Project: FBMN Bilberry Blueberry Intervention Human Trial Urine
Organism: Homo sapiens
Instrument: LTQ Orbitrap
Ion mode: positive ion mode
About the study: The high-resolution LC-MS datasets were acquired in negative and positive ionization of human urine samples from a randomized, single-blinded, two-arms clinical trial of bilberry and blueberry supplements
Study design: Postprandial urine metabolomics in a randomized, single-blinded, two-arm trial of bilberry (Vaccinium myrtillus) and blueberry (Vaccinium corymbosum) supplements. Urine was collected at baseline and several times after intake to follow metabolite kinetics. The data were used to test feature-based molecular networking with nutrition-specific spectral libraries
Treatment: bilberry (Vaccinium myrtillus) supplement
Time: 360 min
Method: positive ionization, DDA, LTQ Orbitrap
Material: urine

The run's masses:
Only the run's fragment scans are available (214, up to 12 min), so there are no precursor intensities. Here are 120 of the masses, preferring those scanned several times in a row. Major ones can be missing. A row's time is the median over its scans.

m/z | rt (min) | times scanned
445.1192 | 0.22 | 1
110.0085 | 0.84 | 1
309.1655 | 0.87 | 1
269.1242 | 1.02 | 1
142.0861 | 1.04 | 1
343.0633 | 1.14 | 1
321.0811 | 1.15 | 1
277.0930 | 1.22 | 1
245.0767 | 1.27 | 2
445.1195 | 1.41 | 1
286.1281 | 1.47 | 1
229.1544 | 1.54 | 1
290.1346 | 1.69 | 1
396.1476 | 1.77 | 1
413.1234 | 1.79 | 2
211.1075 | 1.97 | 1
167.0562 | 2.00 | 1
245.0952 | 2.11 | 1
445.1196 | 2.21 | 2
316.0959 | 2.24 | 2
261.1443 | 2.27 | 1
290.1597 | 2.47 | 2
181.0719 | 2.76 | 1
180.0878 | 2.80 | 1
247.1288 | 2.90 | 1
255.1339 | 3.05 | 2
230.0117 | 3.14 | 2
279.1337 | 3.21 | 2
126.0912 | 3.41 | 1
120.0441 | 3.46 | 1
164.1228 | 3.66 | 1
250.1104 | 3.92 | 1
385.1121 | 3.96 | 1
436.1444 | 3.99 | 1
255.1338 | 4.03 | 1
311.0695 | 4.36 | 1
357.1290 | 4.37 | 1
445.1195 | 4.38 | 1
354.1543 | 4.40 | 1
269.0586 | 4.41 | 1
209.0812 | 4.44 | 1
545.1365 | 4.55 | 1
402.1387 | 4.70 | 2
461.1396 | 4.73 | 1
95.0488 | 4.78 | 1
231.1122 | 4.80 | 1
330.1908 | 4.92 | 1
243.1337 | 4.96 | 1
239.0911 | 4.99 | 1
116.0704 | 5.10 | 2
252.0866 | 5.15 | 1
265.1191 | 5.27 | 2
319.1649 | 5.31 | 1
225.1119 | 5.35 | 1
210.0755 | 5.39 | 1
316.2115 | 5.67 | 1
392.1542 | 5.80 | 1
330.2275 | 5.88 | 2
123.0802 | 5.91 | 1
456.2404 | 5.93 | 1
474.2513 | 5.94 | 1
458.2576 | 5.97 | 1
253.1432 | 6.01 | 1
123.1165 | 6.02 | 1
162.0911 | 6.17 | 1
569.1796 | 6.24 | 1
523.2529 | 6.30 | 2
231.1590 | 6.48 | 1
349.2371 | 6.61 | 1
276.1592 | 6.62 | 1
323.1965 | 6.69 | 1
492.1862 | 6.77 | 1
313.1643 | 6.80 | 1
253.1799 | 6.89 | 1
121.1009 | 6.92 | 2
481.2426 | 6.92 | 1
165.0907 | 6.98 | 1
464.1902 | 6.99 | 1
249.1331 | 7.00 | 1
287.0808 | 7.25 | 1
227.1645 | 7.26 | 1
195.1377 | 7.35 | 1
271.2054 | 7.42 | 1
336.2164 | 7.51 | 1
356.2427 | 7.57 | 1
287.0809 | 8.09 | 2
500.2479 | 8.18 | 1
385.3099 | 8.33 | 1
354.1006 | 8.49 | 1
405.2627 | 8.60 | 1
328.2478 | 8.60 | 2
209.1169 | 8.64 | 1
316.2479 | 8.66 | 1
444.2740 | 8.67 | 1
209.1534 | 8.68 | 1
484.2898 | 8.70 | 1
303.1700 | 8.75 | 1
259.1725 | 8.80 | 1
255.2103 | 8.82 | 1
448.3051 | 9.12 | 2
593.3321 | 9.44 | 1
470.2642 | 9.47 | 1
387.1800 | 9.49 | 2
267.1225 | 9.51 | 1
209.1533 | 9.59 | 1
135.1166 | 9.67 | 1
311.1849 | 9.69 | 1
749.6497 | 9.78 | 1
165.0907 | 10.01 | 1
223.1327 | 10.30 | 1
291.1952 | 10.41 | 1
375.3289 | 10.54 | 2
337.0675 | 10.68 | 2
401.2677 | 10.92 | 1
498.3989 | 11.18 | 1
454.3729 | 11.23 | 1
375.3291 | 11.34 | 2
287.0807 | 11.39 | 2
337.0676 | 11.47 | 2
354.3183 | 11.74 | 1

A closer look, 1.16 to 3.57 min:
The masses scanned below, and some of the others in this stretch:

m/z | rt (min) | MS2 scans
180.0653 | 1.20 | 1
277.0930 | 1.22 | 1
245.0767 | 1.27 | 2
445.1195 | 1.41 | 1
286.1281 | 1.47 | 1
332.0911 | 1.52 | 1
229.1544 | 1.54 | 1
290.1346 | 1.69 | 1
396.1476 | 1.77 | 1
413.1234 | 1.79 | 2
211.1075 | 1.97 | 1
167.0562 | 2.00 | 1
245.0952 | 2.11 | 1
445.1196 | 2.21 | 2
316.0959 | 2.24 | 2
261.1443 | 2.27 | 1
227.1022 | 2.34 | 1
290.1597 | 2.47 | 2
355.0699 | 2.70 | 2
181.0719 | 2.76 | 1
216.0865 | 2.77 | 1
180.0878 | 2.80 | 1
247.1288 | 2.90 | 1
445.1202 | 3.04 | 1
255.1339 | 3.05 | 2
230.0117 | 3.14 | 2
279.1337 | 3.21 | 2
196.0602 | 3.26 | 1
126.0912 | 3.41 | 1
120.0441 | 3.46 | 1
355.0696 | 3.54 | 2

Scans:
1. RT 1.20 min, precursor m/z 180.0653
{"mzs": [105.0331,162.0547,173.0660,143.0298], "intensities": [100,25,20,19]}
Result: C9H10NO3+; most likely C9H9NO3 as [M+H]+. No structure assigned. Estimated probability 0.98.
Ranked candidates for C9H9NO3 [M+H]+:
  0.48 Hippuric acid, O=C(O)CNC(=O)c1ccccc1
  0.03 O=C(O)CNC=C1C=CC=CC1=O
  0.03 C=NC1=CC(O)C(C=CC(=O)O)=C1 (in silico)
  0.46 other
Peak assignments:
  162.0547 = C9H8NO2+ (loss of H2O)
  105.0331 = C7H5O+ (loss of C2H5NO2)

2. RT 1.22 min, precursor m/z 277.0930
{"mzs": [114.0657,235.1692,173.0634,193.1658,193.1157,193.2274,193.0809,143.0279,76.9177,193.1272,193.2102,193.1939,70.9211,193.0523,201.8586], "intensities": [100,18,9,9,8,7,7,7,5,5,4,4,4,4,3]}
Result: Best ion formula, uncertain: C12H13N4O4+. Estimated probability 0.61.
Peak assignments:
  114.0657 = C4H8N3O+

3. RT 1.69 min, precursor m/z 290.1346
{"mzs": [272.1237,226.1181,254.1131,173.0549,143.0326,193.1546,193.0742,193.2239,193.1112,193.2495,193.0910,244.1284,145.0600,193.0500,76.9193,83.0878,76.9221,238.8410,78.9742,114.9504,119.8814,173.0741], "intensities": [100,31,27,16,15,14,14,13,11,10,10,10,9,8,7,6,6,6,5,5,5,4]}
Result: C11H20N3O6+; most likely C11H19N3O6 as [M+H]+. No structure assigned. Estimated probability 0.92.
Peak assignments:
  272.1237 = C11H18N3O5+ (loss of H2O)
  254.1131 = C11H16N3O4+ (loss of 2 H2O)
  244.1284 = C10H18N3O4+ (loss of CH2O2)
  226.1181 = C10H16N3O3+ (loss of CH2O2 + H2O)
  193.0500 = C10H9O4+
  173.0549 = C6H9N2O4+
  145.0600 = C5H9N2O3+

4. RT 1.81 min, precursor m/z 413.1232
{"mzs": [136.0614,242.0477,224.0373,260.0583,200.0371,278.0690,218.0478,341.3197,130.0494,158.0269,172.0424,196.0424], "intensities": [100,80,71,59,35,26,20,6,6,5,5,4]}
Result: C15H21N6O6S+; most likely C15H20N6O6S as [M+H]+. No structure assigned. Estimated probability 0.98. Likely class: 5'-deoxyribonucleosides.
Ranked candidates for C15H20N6O6S [M+H]+:
  0.19 CC(=O)NC(CSCC1OC(n2cnc3c(N)ncnc32)C(O)C1O)C(=O)O (in silico)
  0.81 other
Peak assignments:
  260.0583 = C10H14NO5S+
  242.0477 = C10H12NO4S+
  224.0373 = C10H10NO3S+
  218.0478 = C8H12NO4S+
  200.0371 = C8H10NO3S+
  196.0424 = C9H10NO2S+
  172.0424 = C7H10NO2S+
  158.0269 = C6H8NO2S+
  136.0614 = C5H6N5+
  130.0494 = C5H8NO3+

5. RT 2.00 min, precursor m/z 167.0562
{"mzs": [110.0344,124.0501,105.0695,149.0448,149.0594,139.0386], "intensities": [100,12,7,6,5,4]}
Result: C6H7N4O2+; most likely C6H6N4O2 as [M+H]+. No structure assigned. Estimated probability 0.96. Likely class: Imidazopyrimidines.
Ranked candidates for C6H6N4O2 [M+H]+:
  0.05 3-imino-5-methylpyrrolo[3,4-c]pyrazole-4,6-diol, Cn1c(O)c2c(c1O)C(=N)N=N2
  0.05 1-Methylxanthine, Cn1c(=O)[nH]c2nc[nH]c2c1=O
  0.90 other
Peak assignments:
  149.0448 = C6H5N4O+ (loss of H2O)
  124.0501 = C5H6N3O+ (loss of HNCO)
  110.0344 = C4H4N3O+ (loss of C2H3NO)

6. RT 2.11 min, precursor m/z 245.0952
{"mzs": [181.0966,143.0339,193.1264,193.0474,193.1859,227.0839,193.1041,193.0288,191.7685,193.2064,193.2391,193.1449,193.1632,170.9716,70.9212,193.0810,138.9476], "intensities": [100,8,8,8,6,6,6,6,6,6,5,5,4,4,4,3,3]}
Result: C10H17N2O3S+; most likely C10H16N2O3S as [M+H]+. No structure assigned. This scan alone may not settle the call. Estimated probability 0.79.
Ranked candidates for C10H16N2O3S [M+H]+:
  0.10 Cyclo(L-Pro-OMet), C[S+]([O-])CCC1NC(=O)C2CCCN2C1=O
  0.90 other
Peak assignments:
  227.0839 = C10H15N2O2S+ (loss of H2O)
  181.0966 = C9H13N2O2+ (loss of CH4OS)

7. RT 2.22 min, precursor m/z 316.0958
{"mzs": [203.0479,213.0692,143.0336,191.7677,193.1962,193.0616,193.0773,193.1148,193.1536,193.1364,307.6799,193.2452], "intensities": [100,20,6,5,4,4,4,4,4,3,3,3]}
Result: Candidate ion formulas, none certain: C12H18N3O5S+, score 0.13.

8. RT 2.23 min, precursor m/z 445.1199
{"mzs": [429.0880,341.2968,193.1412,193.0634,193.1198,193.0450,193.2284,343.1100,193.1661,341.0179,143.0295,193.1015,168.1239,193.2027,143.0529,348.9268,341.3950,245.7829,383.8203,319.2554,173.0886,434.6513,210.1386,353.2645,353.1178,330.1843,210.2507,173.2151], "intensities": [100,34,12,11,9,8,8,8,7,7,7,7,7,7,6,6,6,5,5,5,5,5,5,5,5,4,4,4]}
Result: Likely siloxane background ion. This scan alone may not settle the call. Estimated probability 0.93.

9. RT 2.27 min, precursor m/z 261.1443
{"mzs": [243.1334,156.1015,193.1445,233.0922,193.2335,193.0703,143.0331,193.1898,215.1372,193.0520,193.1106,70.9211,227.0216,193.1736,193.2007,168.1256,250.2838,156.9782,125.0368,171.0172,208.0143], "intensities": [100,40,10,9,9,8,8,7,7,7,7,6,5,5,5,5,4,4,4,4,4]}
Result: Best ion formula, uncertain: C11H21N2O5+. This scan alone may not settle the call. Estimated probability 0.84.
Ranked candidates for C11H20N2O5 [M+H]+:
  0.12 pochonicine, CC(=O)NCC1C(O)C(O)C2C(O)CC(CO)N12
  0.88 other
Peak assignments:
  243.1334 = C11H19N2O4+ (loss of H2O)
  156.1015 = C8H14NO2+

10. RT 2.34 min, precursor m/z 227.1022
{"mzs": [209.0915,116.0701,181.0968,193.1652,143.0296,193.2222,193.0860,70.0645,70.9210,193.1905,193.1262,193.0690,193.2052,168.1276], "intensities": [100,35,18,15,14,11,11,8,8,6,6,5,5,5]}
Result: [M+H]+ of C10H14N2O4; a weak lead is PyroGlu-Pro, O=C1CCC(C(=O)N2CCCC2C(=O)O)N1 or something close to it. Estimated probability 0.57. Likely class: Carboxylic acids and derivatives. This scan alone may not settle the call.
Peak assignments:
  209.0915 = C10H13N2O3+ (loss of H2O)
  181.0968 = C9H13N2O2+ (loss of CH2O2)
  116.0701 = C5H10NO2+
  70.0645 = C4H8N+

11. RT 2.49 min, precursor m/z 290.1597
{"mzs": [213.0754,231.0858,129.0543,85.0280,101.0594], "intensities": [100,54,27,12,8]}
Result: Ion formula C13H24NO6+; adduct and structure open. Estimated probability 1.00. Likely class: Fatty Acyls.
Peak assignments:
  231.0858 = C10H15O6+ (loss of C3H9N)
  213.0754 = C10H13O5+
  129.0543 = C6H9O3+
  101.0594 = C5H9O2+
  85.0280 = C4H5O2+

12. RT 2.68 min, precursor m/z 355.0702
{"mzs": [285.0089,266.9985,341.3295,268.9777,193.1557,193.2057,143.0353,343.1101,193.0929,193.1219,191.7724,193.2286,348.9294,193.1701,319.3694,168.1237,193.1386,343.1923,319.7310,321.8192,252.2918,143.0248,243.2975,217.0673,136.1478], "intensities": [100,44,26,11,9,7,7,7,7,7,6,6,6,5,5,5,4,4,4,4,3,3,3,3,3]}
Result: Likely siloxane background ion. This scan alone may not settle the call. Estimated probability 0.93.

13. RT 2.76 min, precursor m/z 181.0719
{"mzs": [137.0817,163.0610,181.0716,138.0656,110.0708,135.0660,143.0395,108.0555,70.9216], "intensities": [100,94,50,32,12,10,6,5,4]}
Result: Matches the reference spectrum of Theobromine. Formula C7H8N4O2, ion [M+H]+, structure Cn1cnc2c1c(O)nc(=O)n2C. Belongs to Organoheterocyclic compounds / Imidazopyrimidines.
Peak assignments:
  181.0716 = C7H9N4O2+ (precursor)
  163.0610 = C7H7N4O+ (loss of H2O)
  138.0656 = C6H8N3O+ (loss of HNCO)
  137.0817 = C6H9N4+ (loss of CO2)
  135.0660 = C6H7N4+ (loss of CH2O2)
  110.0708 = C5H8N3+ (loss of C2HNO2)
  108.0555 = C5H6N3+ (loss of C2H3NO2)

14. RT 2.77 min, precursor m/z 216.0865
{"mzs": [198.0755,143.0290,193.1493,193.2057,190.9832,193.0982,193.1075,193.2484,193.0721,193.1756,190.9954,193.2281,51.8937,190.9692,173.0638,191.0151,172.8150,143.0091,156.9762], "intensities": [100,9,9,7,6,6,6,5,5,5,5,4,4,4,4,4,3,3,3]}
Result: Best ion formula, uncertain: C9H14NO5+. Estimated probability 0.79.
Peak assignments:
  198.0755 = C9H12NO4+ (loss of H2O)

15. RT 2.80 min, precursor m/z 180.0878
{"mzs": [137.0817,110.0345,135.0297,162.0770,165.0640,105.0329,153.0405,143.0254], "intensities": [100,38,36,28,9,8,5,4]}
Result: [M+H]+ of C7H9N5O; best candidate, uncertain: CN(C)c1nc2nc[nH]c2c(=O)[nH]1. Estimated probability 0.63.
Ranked candidates for C7H9N5O [M+H]+:
  0.63 CN(C)c1nc2nc[nH]c2c(=O)[nH]1
  0.04 6-(dimethylamino)-3,7-dihydropurin-2-one, CN(C)c1nc(=O)[nH]c2nc[nH]c12
  0.33 other
Peak assignments:
  162.0770 = C7H8N5+ (loss of H2O)
  137.0817 = C6H9N4+ (loss of HNCO)
  135.0297 = C5H3N4O+ (loss of C2H7N)
  110.0345 = C4H4N3O+ (loss of C3H6N2)

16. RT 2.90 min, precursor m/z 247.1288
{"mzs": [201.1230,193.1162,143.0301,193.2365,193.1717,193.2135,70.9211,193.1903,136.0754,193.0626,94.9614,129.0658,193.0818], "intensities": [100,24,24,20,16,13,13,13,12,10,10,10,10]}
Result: Best ion formula, uncertain: C10H19N2O5+. Much of the strong signal is not assigned to this ion.

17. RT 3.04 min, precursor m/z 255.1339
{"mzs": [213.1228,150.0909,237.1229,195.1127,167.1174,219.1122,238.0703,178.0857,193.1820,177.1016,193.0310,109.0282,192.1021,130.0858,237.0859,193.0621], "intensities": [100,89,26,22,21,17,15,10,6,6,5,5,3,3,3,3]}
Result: C12H19N2O4+; most likely C12H18N2O4 as [M+H]+. No structure assigned. Estimated probability 0.89. Likely class: Carboxylic acids and derivatives.
Ranked candidates for C12H18N2O4 [M+H]+:
  0.10 2-acetamido-6-(5-oxo-2H-pyrrol-1-yl)hexanoic acid, CC(=O)NC(CCCCN1CC=CC1=O)C(=O)O
  0.06 CC#CC(=O)NCCCCC(NC(C)=O)C(=O)O (in silico)
  0.84 other
Peak assignments:
  237.1229 = C12H17N2O3+ (loss of H2O)
  219.1122 = C12H15N2O2+ (loss of 2 H2O)
  213.1228 = C10H17N2O3+ (loss of C2H2O)
  195.1127 = C10H15N2O2+ (loss of C2H4O2)
  178.0857 = C10H12NO2+ (loss of C2H7NO2)
  177.1016 = C10H13N2O+ (loss of C2H6O3)
  167.1174 = C9H15N2O+ (loss of C3H4O3)
  150.0909 = C9H12NO+
  109.0282 = C6H5O2+

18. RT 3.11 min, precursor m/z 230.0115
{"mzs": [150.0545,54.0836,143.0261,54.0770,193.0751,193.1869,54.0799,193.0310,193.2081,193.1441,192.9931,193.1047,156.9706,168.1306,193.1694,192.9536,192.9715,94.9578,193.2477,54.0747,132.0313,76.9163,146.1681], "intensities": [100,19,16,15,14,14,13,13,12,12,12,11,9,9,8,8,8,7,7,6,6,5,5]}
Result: Best ion formula, uncertain: C8H8NO5S+. Much of the strong signal is not assigned to this ion.

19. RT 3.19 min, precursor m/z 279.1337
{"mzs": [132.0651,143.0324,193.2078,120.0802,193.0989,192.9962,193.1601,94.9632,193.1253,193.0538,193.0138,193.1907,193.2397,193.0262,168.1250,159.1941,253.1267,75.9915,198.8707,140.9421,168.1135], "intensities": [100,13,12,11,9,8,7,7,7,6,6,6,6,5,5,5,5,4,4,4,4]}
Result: C14H19N2O4+; most likely C14H18N2O4 as [M+H]+. No structure assigned. Estimated probability 0.74.
Ranked candidates for C14H18N2O4 [M+H]+:
  0.44 NC(Cc1ccccc1)C(=O)N1CC(O)CC1C(=O)O
  0.15 alpha-ribazole, Cc1cc2ncn(C3OC(CO)C(O)C3O)c2cc1C
  0.41 other
Peak assignments:
  132.0651 = C5H10NO3+
  120.0802 = C8H10N+

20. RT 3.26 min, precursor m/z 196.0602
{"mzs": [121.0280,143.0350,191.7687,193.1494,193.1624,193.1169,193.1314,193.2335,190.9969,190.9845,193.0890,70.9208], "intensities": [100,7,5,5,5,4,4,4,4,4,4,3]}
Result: Ion formula C9H10NO4+; adduct and structure open. This scan alone may not settle the call. Estimated probability 0.98.
Peak assignments:
  121.0280 = C7H5O2+ (loss of C2H5NO2)

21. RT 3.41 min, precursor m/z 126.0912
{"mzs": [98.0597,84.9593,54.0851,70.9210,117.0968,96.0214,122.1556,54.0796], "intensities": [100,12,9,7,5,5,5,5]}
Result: Ion formula C7H12NO+; adduct and structure open. This scan alone may not settle the call. Estimated probability 0.97.
Peak assignments:
  98.0597 = C5H8NO+ (loss of C2H4)

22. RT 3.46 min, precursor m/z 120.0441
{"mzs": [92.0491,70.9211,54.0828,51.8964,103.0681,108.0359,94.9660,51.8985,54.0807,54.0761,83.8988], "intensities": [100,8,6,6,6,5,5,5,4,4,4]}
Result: C7H6NO+; most likely C7H5NO as [M+H]+. No structure assigned. This scan alone may not settle the call. Estimated probability 0.91.
Ranked candidates for C7H5NO [M+H]+:
  0.31 2-Hydroxybenzonitrile, N#Cc1ccccc1O
  0.05 Anthranil, c1ccc2nocc2c1
  0.03 4-Hydroxybenzonitrile, N#Cc1ccc(O)cc1
  0.61 other
Peak assignments:
  92.0491 = C6H6N+ (loss of CO)

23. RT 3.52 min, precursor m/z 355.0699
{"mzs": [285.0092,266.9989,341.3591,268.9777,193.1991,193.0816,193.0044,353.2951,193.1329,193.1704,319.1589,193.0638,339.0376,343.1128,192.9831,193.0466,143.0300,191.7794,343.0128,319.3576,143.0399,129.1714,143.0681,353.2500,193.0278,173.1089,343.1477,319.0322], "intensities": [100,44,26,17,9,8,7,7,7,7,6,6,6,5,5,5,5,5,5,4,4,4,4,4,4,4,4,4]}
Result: Likely siloxane background ion. This scan alone may not settle the call. Estimated probability 0.93.

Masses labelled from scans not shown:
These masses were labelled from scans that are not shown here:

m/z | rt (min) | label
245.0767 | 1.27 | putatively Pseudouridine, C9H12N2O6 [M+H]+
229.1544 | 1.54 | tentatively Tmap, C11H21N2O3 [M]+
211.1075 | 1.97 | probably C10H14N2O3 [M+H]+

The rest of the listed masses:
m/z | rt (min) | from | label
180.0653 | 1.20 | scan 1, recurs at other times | probably C9H9NO3 [M+H]+ (perhaps background, or a peak's tail)
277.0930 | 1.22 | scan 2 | tentatively C12H13N4O4+
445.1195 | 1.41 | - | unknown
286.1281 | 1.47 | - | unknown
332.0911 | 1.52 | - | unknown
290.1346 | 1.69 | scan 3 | probably C11H19N3O6 [M+H]+
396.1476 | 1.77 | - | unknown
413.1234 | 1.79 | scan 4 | probably C15H20N6O6S [M+H]+
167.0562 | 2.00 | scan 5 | probably C6H6N4O2 [M+H]+
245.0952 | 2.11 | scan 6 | probably C10H16N2O3S [M+H]+
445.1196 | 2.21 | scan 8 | probably a siloxane background ion
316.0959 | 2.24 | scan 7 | unknown
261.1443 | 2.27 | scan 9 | tentatively C11H21N2O5+
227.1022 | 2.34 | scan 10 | tentatively PyroGlu-Pro or an isomer, C10H14N2O4 [M+H]+
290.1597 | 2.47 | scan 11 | C13H24NO6+
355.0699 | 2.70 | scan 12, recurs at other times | probably a siloxane background ion (perhaps background, or a peak's tail)
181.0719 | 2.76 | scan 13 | putatively Theobromine, C7H8N4O2 [M+H]+
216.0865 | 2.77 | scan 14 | tentatively C9H14NO5+
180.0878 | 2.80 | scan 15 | tentatively CN(C)c1nc2nc[nH]c2c(=O)[nH]1, C7H9N5O [M+H]+
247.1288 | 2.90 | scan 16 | tentatively C10H19N2O5+ (the spectrum may be mixed)
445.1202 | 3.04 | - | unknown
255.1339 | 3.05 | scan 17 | probably C12H18N2O4 [M+H]+
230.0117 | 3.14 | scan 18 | tentatively C8H8NO5S+ (the spectrum may be mixed)
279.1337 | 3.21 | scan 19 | probably C14H18N2O4 [M+H]+
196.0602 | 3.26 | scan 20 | probably C9H10NO4+
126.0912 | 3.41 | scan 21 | probably C7H12NO+
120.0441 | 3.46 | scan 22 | probably C7H5NO [M+H]+
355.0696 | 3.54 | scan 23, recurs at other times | probably a siloxane background ion (perhaps background, or a peak's tail)